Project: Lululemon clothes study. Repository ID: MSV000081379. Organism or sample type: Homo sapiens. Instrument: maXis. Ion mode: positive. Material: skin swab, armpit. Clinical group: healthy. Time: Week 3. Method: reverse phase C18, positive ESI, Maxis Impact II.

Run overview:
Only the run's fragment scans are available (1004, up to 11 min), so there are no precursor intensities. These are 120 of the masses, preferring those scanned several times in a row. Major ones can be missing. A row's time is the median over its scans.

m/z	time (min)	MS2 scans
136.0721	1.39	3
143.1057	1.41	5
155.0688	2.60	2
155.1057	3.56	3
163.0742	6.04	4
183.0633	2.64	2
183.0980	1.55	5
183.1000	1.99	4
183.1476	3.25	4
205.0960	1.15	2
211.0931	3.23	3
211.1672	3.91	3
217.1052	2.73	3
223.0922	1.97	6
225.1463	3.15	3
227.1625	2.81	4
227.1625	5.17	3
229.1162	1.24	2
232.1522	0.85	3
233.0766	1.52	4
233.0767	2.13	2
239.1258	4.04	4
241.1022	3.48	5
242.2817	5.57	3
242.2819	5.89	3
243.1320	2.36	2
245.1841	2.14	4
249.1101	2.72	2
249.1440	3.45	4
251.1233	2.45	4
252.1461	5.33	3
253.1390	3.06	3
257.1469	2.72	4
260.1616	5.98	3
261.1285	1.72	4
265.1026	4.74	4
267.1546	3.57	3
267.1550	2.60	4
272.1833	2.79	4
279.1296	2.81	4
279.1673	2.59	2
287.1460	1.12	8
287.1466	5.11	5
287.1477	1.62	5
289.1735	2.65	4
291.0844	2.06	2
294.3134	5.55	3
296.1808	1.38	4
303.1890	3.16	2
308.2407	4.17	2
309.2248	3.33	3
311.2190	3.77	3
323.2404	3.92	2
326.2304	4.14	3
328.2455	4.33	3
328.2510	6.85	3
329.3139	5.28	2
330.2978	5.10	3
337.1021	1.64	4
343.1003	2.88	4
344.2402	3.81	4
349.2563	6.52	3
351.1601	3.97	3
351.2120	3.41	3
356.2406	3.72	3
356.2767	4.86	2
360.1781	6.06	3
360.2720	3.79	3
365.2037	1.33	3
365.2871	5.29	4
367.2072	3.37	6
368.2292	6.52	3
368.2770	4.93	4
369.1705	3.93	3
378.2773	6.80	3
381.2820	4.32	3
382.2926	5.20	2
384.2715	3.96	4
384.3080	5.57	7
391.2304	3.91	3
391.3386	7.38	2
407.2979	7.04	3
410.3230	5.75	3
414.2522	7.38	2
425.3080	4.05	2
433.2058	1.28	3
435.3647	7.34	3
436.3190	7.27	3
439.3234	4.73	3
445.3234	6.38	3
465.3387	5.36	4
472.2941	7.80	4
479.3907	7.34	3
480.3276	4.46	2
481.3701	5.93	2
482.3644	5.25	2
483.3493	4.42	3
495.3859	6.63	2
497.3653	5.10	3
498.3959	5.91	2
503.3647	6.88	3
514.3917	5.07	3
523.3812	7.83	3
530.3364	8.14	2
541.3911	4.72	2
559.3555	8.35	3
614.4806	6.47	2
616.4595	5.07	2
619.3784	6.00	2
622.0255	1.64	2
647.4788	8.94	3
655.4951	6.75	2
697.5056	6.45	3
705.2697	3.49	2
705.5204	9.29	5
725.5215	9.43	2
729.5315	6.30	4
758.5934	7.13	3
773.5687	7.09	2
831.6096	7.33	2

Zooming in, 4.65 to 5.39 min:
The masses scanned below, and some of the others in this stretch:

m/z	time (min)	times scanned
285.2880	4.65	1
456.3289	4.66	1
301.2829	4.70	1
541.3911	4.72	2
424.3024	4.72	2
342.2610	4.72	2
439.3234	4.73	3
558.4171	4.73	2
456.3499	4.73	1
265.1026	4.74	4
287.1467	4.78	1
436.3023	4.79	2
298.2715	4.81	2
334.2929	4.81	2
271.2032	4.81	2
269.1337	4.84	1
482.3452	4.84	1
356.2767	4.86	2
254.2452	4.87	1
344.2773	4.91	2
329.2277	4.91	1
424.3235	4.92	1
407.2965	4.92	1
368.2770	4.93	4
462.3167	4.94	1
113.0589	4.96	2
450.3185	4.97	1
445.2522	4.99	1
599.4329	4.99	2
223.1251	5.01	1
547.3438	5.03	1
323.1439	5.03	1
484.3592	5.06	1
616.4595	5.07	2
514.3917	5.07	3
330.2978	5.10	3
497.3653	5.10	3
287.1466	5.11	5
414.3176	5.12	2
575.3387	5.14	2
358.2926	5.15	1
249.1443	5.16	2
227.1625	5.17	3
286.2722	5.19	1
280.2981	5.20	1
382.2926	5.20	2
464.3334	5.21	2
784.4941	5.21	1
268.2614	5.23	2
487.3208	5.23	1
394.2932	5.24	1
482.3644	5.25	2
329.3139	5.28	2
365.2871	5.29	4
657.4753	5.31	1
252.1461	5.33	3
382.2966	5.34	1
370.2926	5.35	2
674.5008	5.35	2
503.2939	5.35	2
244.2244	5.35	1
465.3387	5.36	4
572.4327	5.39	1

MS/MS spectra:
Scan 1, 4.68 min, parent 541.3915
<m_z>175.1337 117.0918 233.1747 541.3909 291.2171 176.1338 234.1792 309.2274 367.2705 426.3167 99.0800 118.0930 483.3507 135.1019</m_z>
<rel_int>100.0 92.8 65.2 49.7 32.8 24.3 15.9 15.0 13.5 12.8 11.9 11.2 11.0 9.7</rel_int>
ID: [M+H]+ of C27H56O10, probably PPG (9), CC(O)COC(C)COC(C)COC(C)COC(C)COC(C)COC(C)COC(C)COC(C)CO. Estimated probability 0.79. Likely class: Organooxygen compounds.
Peak assignments: 99.0800 C6H11O+; 117.0918 C6H13O2+; 135.1019 C6H15O3+; 175.1337 C9H19O3+; 233.1747 C12H25O4+; 291.2171 C15H31O5+; 309.2274 C15H33O6+; 367.2705 C18H39O7+; 483.3507 C24H51O9+; 541.3909 C27H57O10+ (precursor)
Ranked candidates for C27H56O10 [M+H]+: PPG (9), CC(O)COC(C)COC(C)COC(C)COC(C)COC(C)COC(C)COC(C)COC(C)CO 79%; none of these 21%

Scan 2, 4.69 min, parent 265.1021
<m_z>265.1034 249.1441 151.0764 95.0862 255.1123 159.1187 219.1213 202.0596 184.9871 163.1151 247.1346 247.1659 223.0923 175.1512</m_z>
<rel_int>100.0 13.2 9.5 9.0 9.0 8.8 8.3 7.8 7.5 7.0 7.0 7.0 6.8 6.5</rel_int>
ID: Tentative composition C12H18NaO5+. Another ion of the same compound would help confirm this.

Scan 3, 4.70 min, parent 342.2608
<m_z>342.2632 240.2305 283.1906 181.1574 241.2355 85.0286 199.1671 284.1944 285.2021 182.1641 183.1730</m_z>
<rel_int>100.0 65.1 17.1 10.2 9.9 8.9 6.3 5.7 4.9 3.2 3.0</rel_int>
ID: Ion formula C19H36NO4+; adduct and structure open. Estimated probability 1.00. Likely class: Fatty Acyls.
Peak assignments: 85.0286 C4H5O2+; 181.1574 C12H21O+; 183.1730 C12H23O+; 199.1671 C12H23O2+; 240.2305 C15H30NO+; 283.1906 C16H27O4+; 342.2632 C19H36NO4+ (precursor)

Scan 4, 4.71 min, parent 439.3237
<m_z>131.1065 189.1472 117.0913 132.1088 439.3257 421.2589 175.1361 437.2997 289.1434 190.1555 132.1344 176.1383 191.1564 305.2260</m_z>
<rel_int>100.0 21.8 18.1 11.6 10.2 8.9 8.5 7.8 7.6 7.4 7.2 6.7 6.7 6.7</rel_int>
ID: Formula: undetermined. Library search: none.

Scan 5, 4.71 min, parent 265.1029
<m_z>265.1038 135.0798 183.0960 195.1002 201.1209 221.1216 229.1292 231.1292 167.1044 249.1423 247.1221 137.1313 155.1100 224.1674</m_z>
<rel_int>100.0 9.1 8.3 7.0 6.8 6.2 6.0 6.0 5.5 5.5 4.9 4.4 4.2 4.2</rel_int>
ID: Tentative composition C12H18NaO5+. Another ion of the same compound would help confirm this.

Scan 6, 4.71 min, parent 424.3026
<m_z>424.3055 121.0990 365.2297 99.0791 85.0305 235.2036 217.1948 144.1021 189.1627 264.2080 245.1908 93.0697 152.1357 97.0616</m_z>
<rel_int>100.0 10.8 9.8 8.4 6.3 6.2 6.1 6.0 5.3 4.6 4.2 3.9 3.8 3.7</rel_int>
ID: Losses from the precursor: C3H9N to 365.2297. Formula: undetermined. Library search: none.

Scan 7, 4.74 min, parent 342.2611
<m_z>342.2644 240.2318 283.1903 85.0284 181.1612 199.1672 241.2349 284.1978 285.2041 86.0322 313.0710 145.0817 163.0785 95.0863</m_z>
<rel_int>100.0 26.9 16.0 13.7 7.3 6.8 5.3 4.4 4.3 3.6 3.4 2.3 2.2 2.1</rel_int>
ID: Tentative composition C19H36NO4+. A better scan would help confirm this. Estimated probability 0.82.
Peak assignments: 85.0284 C4H5O2+; 95.0863 C7H11+; 199.1672 C12H23O2+; 240.2318 C15H30NO+; 283.1903 C16H27O4+; 285.2041 C16H29O4+; 342.2644 C19H36NO4+ (precursor)

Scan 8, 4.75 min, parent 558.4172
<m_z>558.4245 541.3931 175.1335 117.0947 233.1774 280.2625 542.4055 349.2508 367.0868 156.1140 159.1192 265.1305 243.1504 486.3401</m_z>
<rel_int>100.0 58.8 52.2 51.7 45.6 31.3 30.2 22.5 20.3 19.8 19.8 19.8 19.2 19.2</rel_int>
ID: Elutes with scan 1, and the two masses fit one molecule, C27H56O10, as [M+H]+ there and [M+NH4]+ here. So this ion is probably C27H60NO10+.

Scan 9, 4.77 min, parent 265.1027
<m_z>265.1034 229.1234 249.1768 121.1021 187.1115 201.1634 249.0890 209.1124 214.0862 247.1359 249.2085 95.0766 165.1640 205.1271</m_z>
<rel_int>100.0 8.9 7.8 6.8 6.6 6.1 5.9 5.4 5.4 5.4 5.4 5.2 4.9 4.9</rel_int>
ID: Tentative composition C12H18NaO5+. Another ion of the same compound would help confirm this.

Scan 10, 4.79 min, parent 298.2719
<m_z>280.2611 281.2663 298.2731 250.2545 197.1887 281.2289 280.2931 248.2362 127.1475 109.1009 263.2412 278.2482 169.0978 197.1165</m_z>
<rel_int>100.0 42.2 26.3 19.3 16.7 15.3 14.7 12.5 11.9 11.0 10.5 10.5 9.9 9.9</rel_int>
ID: Tentative composition C18H36NO2+. Estimated probability 0.83.
Peak assignments: 109.1009 C8H13+; 127.1475 C9H19+; 197.1887 C13H25O+; 248.2362 C17H30N+; 250.2545 C17H32N+; 280.2611 C18H34NO+; 298.2731 C18H36NO2+ (precursor)

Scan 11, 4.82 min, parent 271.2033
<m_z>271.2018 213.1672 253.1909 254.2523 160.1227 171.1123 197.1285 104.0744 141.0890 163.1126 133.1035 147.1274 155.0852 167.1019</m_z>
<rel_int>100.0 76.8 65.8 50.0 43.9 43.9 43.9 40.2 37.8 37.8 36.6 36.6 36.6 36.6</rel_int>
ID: Losses from the precursor: H2O to 253.1909. Formula: undetermined. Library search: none.

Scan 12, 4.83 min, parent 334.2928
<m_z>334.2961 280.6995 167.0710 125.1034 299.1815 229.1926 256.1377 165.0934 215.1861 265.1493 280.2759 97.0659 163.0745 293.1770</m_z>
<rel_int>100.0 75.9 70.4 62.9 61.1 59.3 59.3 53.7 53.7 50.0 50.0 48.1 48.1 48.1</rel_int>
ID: Tentative composition C18H40NO4+. Another ion of the same compound would help confirm this. Some main peaks are unassigned, so the spectrum may be mixed.

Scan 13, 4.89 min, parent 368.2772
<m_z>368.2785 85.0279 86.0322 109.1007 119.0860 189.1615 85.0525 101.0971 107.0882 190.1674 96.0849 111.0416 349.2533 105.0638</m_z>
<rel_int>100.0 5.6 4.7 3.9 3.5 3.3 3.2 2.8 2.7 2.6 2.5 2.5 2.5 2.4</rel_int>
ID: Tentative composition C21H38NO4+. A better scan would help confirm this.

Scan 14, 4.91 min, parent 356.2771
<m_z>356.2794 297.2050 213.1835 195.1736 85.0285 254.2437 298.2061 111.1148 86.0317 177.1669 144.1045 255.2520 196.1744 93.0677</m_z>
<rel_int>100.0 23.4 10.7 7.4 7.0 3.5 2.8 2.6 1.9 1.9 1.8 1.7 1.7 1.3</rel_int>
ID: Tentative composition C20H38NO4+. A better scan would help confirm this. Estimated probability 0.81.
Peak assignments: 85.0285 C4H5O2+; 195.1736 C13H23O+; 213.1835 C13H25O2+; 297.2050 C17H29O4+; 356.2794 C20H38NO4+ (precursor)

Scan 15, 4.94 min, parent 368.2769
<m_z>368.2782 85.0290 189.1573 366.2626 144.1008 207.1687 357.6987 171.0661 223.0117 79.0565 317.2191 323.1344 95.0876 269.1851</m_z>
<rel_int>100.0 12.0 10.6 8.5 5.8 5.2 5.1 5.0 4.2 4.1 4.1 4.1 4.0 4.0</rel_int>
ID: Tentative composition C21H38NO4+. A better scan would help confirm this.

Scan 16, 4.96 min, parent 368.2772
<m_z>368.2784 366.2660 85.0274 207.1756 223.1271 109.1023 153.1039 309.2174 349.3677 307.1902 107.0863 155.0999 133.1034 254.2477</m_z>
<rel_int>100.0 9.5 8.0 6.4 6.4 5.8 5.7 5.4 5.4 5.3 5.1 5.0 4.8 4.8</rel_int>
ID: Tentative composition C21H38NO4+.

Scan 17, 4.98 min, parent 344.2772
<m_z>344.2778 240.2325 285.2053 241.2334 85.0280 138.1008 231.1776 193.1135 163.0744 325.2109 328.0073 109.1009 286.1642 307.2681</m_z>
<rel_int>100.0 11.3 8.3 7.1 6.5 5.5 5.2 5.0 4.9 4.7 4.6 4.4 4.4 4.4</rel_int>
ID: Ion formula C19H38NO4+; adduct and structure open. A better scan would help confirm this.

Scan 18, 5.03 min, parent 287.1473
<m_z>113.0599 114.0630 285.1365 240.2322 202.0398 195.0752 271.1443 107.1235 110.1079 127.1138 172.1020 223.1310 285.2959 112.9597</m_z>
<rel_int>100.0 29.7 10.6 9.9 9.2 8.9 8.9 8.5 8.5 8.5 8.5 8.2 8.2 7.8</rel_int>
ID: Tentative composition C17H20NO3+. What was isolated is the M+1 isotope of that ion. Estimated probability 0.63.

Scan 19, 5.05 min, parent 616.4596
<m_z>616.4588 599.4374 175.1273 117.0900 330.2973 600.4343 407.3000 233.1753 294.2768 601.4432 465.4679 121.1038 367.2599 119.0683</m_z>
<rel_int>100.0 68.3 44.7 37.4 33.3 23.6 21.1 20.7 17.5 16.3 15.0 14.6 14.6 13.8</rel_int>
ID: Tentative composition C30H66NO11+. A better scan would help confirm this.

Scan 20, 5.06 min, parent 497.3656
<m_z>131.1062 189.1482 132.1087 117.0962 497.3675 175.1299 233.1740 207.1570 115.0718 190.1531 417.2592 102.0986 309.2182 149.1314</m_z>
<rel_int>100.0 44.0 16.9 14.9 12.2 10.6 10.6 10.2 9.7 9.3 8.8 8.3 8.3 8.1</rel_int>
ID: Tentative composition C25H53O9+. Estimated probability 0.50.
Peak assignments: 131.1062 C7H15O2+; 149.1314 C11H17+; 189.1482 C10H21O3+; 207.1570 C10H23O4+; 233.1740 C12H25O4+; 497.3675 C25H53O9+ (precursor)
Ranked candidates for C25H52O9 [M+H]+: COC(C)COC(C)COC(C)COC(C)COC(C)COC(C)COC(C)COC(C)CO 33%; COCC(C)OCC(C)OCC(C)OCC(C)OCC(C)OCC(C)OCC(C)OCC(C)O 9%; none of these 58%

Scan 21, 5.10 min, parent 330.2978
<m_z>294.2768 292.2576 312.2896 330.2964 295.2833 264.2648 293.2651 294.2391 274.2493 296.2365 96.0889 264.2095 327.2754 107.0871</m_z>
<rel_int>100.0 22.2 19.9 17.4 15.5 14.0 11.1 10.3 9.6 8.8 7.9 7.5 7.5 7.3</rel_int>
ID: Tentative composition C19H40NO3+. Estimated probability 0.61.
Peak assignments: 107.0871 C8H11+; 294.2768 C19H36NO+; 312.2896 C19H38NO2+

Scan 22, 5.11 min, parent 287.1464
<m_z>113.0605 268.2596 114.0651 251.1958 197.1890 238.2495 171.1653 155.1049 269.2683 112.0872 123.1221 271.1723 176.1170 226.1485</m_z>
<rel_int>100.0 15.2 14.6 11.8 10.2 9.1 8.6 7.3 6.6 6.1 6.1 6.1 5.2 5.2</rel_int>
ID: Tentative composition C17H20NO3+. What was isolated is the M+1 isotope of that ion. Estimated probability 0.56.

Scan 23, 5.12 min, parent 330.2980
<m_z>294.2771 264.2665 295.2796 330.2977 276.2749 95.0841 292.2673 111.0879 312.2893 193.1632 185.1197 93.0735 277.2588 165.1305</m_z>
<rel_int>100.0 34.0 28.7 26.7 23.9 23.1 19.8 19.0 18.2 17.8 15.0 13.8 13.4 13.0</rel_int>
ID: Tentative composition C19H40NO3+.

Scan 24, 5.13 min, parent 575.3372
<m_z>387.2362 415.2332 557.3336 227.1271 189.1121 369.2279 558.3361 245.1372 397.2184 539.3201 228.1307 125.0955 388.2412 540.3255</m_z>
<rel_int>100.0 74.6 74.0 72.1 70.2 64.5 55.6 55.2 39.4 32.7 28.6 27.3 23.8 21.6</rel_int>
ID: Likely formula C29H50O11 ([M+H]+, ion C29H51O11+). Estimated probability 0.92. Likely class: Glycerolipids.
Peak assignments: 125.0955 C8H13O+; 189.1121 C9H17O4+; 227.1271 C12H19O4+; 245.1372 C12H21O5+; 369.2279 C20H33O6+; 387.2362 C20H35O7+; 397.2184 C21H33O7+; 415.2332 C21H35O8+; 539.3201 C29H47O9+; 557.3336 C29H49O10+

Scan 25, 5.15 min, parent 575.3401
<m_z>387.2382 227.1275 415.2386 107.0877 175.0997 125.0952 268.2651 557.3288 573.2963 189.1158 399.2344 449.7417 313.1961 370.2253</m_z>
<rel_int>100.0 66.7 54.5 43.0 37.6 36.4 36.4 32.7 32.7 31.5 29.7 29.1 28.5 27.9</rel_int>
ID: Ion formula C29H51O11+; adduct and structure open. A better scan would help confirm this. Some main peaks are unassigned, so the spectrum may be mixed.

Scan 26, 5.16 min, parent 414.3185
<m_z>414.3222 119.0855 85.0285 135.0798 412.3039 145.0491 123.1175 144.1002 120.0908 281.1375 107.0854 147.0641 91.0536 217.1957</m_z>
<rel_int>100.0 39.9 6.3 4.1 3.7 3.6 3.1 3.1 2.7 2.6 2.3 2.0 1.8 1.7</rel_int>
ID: Tentative composition C23H44NO5+. Estimated probability 0.88.
Peak assignments: 85.0285 C4H5O2+; 91.0536 C7H7+; 107.0854 C8H11+; 119.0855 C9H11+; 123.1175 C9H15+; 135.0798 C9H11O+; 144.1002 C7H14NO2+; 145.0491 C6H9O4+; 147.0641 C6H11O4+; 217.1957 C16H25+; 414.3222 C23H44NO5+ (precursor)

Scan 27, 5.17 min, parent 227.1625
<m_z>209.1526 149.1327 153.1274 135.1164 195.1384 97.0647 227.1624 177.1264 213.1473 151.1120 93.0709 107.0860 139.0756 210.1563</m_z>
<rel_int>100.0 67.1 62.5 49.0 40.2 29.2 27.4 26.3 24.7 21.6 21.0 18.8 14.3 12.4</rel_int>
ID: Tentatively Methyl dihydrojasmonate, CCCCCC1C(=O)CCC1CC(=O)OC (C13H22O3, [M+H]+). Estimated probability 0.64.
Peak assignments: 93.0709 C7H9+; 97.0647 C6H9O+; 107.0860 C8H11+; 135.1164 C10H15+; 139.0756 C8H11O2+; 149.1327 C11H17+; 151.1120 C10H15O+; 153.1274 C10H17O+; 177.1264 C12H17O+; 195.1384 C12H19O2+; 209.1526 C13H21O2+; 213.1473 C12H21O3+; 227.1624 C13H23O3+ (precursor)
Ranked candidates for C13H22O3 [M+H]+: Methyl dihydrojasmonate, CCCCCC1C(=O)CCC1CC(=O)OC 64%; CCCCC1OC2CC(CC(=O)OC)C1C2 5%; none of these 31%

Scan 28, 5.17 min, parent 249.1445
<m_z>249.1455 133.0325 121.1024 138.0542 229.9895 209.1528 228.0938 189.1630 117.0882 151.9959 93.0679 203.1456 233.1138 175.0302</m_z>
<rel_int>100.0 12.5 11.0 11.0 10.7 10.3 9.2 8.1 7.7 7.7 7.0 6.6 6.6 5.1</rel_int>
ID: Comes out with scan 27, and the two masses fit one molecule, C13H22O3, as [M+H]+ there and [M+Na]+ here. The ion is then C13H22NaO3+.

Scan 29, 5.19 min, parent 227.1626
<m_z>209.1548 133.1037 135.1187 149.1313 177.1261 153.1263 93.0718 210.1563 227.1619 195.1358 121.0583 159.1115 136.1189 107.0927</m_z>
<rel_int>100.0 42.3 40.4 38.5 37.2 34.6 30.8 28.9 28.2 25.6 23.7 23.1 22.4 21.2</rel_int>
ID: Tentative composition C13H23O3+. Estimated probability 0.86.
Peak assignments: 93.0718 C7H9+; 135.1187 C10H15+; 149.1313 C11H17+; 153.1263 C10H17O+; 177.1261 C12H17O+; 195.1358 C12H19O2+; 209.1548 C13H21O2+; 227.1619 C13H23O3+ (precursor)
Ranked candidates for C13H22O3 [M+H]+: Methyl dihydrojasmonate, CCCCCC1C(=O)CCC1CC(=O)OC 20%; Methyl cucurbate, CCC=CCC1C(O)CCC1CC(=O)OC 4%; none of these 76%

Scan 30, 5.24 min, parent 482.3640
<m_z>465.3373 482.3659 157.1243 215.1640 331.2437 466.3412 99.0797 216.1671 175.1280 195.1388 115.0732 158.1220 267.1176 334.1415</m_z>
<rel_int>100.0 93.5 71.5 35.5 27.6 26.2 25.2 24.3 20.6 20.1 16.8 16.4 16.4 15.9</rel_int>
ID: Ion formula C24H52NO8+; adduct and structure open. A better scan would help confirm this.

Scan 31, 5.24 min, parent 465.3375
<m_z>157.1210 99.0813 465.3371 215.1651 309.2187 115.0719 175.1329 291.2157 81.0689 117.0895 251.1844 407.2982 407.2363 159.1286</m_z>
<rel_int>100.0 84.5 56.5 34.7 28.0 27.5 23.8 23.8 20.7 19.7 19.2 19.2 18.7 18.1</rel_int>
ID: Tentative composition C24H49O8+. A better scan would help confirm this. Some main peaks are unassigned, so the spectrum may be mixed.

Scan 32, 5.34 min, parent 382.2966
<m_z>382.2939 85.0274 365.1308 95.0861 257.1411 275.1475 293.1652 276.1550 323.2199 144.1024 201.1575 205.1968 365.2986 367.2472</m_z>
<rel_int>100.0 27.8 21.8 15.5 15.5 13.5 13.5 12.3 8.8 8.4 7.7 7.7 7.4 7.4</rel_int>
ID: Fragments are those of a acylcarnitine. Mass fits CAR 15:2, C22H39NO4, as [M+H]+.
Peak assignments: 85.0274 C4H5O2+; 95.0861 C7H11+; 144.1024 C7H14NO2+; 205.1968 C15H25+; 323.2199 C19H31O4+; 382.2939 C22H40NO4+ (precursor)

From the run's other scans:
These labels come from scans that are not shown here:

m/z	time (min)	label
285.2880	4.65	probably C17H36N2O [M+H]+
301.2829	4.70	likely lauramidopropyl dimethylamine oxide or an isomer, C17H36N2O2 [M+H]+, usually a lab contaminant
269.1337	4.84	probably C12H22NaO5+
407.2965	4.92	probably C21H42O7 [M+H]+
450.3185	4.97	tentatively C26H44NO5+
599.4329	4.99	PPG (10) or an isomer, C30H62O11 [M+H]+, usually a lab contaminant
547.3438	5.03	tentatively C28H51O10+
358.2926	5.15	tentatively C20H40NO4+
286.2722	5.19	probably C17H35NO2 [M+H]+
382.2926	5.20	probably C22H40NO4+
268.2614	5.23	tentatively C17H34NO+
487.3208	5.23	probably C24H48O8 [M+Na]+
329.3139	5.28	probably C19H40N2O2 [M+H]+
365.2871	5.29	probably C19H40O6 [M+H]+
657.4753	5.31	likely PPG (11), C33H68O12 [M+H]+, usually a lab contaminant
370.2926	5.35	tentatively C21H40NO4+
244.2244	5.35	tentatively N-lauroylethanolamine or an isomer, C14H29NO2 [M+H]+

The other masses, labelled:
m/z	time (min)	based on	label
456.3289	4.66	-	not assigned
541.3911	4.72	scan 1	likely PPG (9), C27H56O10 [M+H]+, usually a lab contaminant
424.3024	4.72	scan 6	not assigned
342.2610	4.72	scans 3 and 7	C19H36NO4+
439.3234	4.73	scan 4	not assigned
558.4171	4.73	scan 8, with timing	probably [M+NH4]+ of the molecule that gives 541.3911 (likely PPG (9)), usually a lab contaminant
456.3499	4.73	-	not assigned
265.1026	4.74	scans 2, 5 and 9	tentatively C12H18NaO5+
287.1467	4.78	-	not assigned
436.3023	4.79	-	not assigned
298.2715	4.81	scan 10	tentatively C18H36NO2+
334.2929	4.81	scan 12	tentatively C18H40NO4+ (the spectrum may be mixed)
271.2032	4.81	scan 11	not assigned
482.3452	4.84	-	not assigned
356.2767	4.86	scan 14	tentatively C20H38NO4+
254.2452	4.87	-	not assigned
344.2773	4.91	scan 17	probably C19H38NO4+
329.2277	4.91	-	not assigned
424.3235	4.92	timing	probably [M+NH4]+ of the molecule that gives 407.2965 (C21H42O7)
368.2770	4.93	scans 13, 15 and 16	tentatively C21H38NO4+
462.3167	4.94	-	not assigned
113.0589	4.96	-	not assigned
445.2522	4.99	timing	probably [M+K]+ of the molecule that gives 407.2965 (C21H42O7)
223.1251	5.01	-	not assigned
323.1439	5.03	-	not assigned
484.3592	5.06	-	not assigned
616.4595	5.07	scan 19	tentatively C30H66NO11+
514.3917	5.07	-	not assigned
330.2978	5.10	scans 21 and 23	tentatively C19H40NO3+
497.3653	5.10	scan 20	tentatively C25H53O9+
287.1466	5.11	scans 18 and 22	perhaps an isotope peak of C17H20NO3+
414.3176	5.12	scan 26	tentatively C23H44NO5+
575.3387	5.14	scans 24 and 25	probably C29H50O11 [M+H]+
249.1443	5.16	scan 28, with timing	probably [M+Na]+ of the molecule that gives 227.1625 (tentatively Methyl dihydrojasmonate)
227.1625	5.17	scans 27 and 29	tentatively Methyl dihydrojasmonate, C13H22O3 [M+H]+
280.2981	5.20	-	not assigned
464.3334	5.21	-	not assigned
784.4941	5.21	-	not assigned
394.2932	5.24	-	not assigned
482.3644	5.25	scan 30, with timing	probably [M+NH4]+ of the molecule that gives 487.3208 (C24H48O8)
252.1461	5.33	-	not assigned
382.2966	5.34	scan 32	CAR 15:2, C22H39NO4 [M+H]+
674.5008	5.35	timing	probably [M+NH4]+ of the molecule that gives 657.4753 (likely PPG (11)), usually a lab contaminant
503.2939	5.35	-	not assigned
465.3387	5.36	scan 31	tentatively C24H49O8+ (the spectrum may be mixed)
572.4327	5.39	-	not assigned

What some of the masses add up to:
- At 4.72 min, 2 masses probably come from one molecule, likely PPG (9) (C27H56O10), usually a lab contaminant: 541.3911 [M+H]+ and 558.4171 [M+NH4]+.
- At 4.92 min, 3 masses probably come from one molecule, C21H42O7: 407.2965 [M+H]+, 424.3235 [M+NH4]+ and 445.2522 [M+K]+.
- At 5.17 min, 2 masses probably come from one molecule, tentatively Methyl dihydrojasmonate (C13H22O3): 227.1625 [M+H]+ and 249.1443 [M+Na]+.
- At 5.23 min, 2 masses probably come from one molecule, C24H48O8: 487.3208 [M+Na]+ and 482.3644 [M+NH4]+.
- At 5.31 min, 2 masses probably come from one molecule, likely PPG (11) (C33H68O12), usually a lab contaminant: 657.4753 [M+H]+ and 674.5008 [M+NH4]+.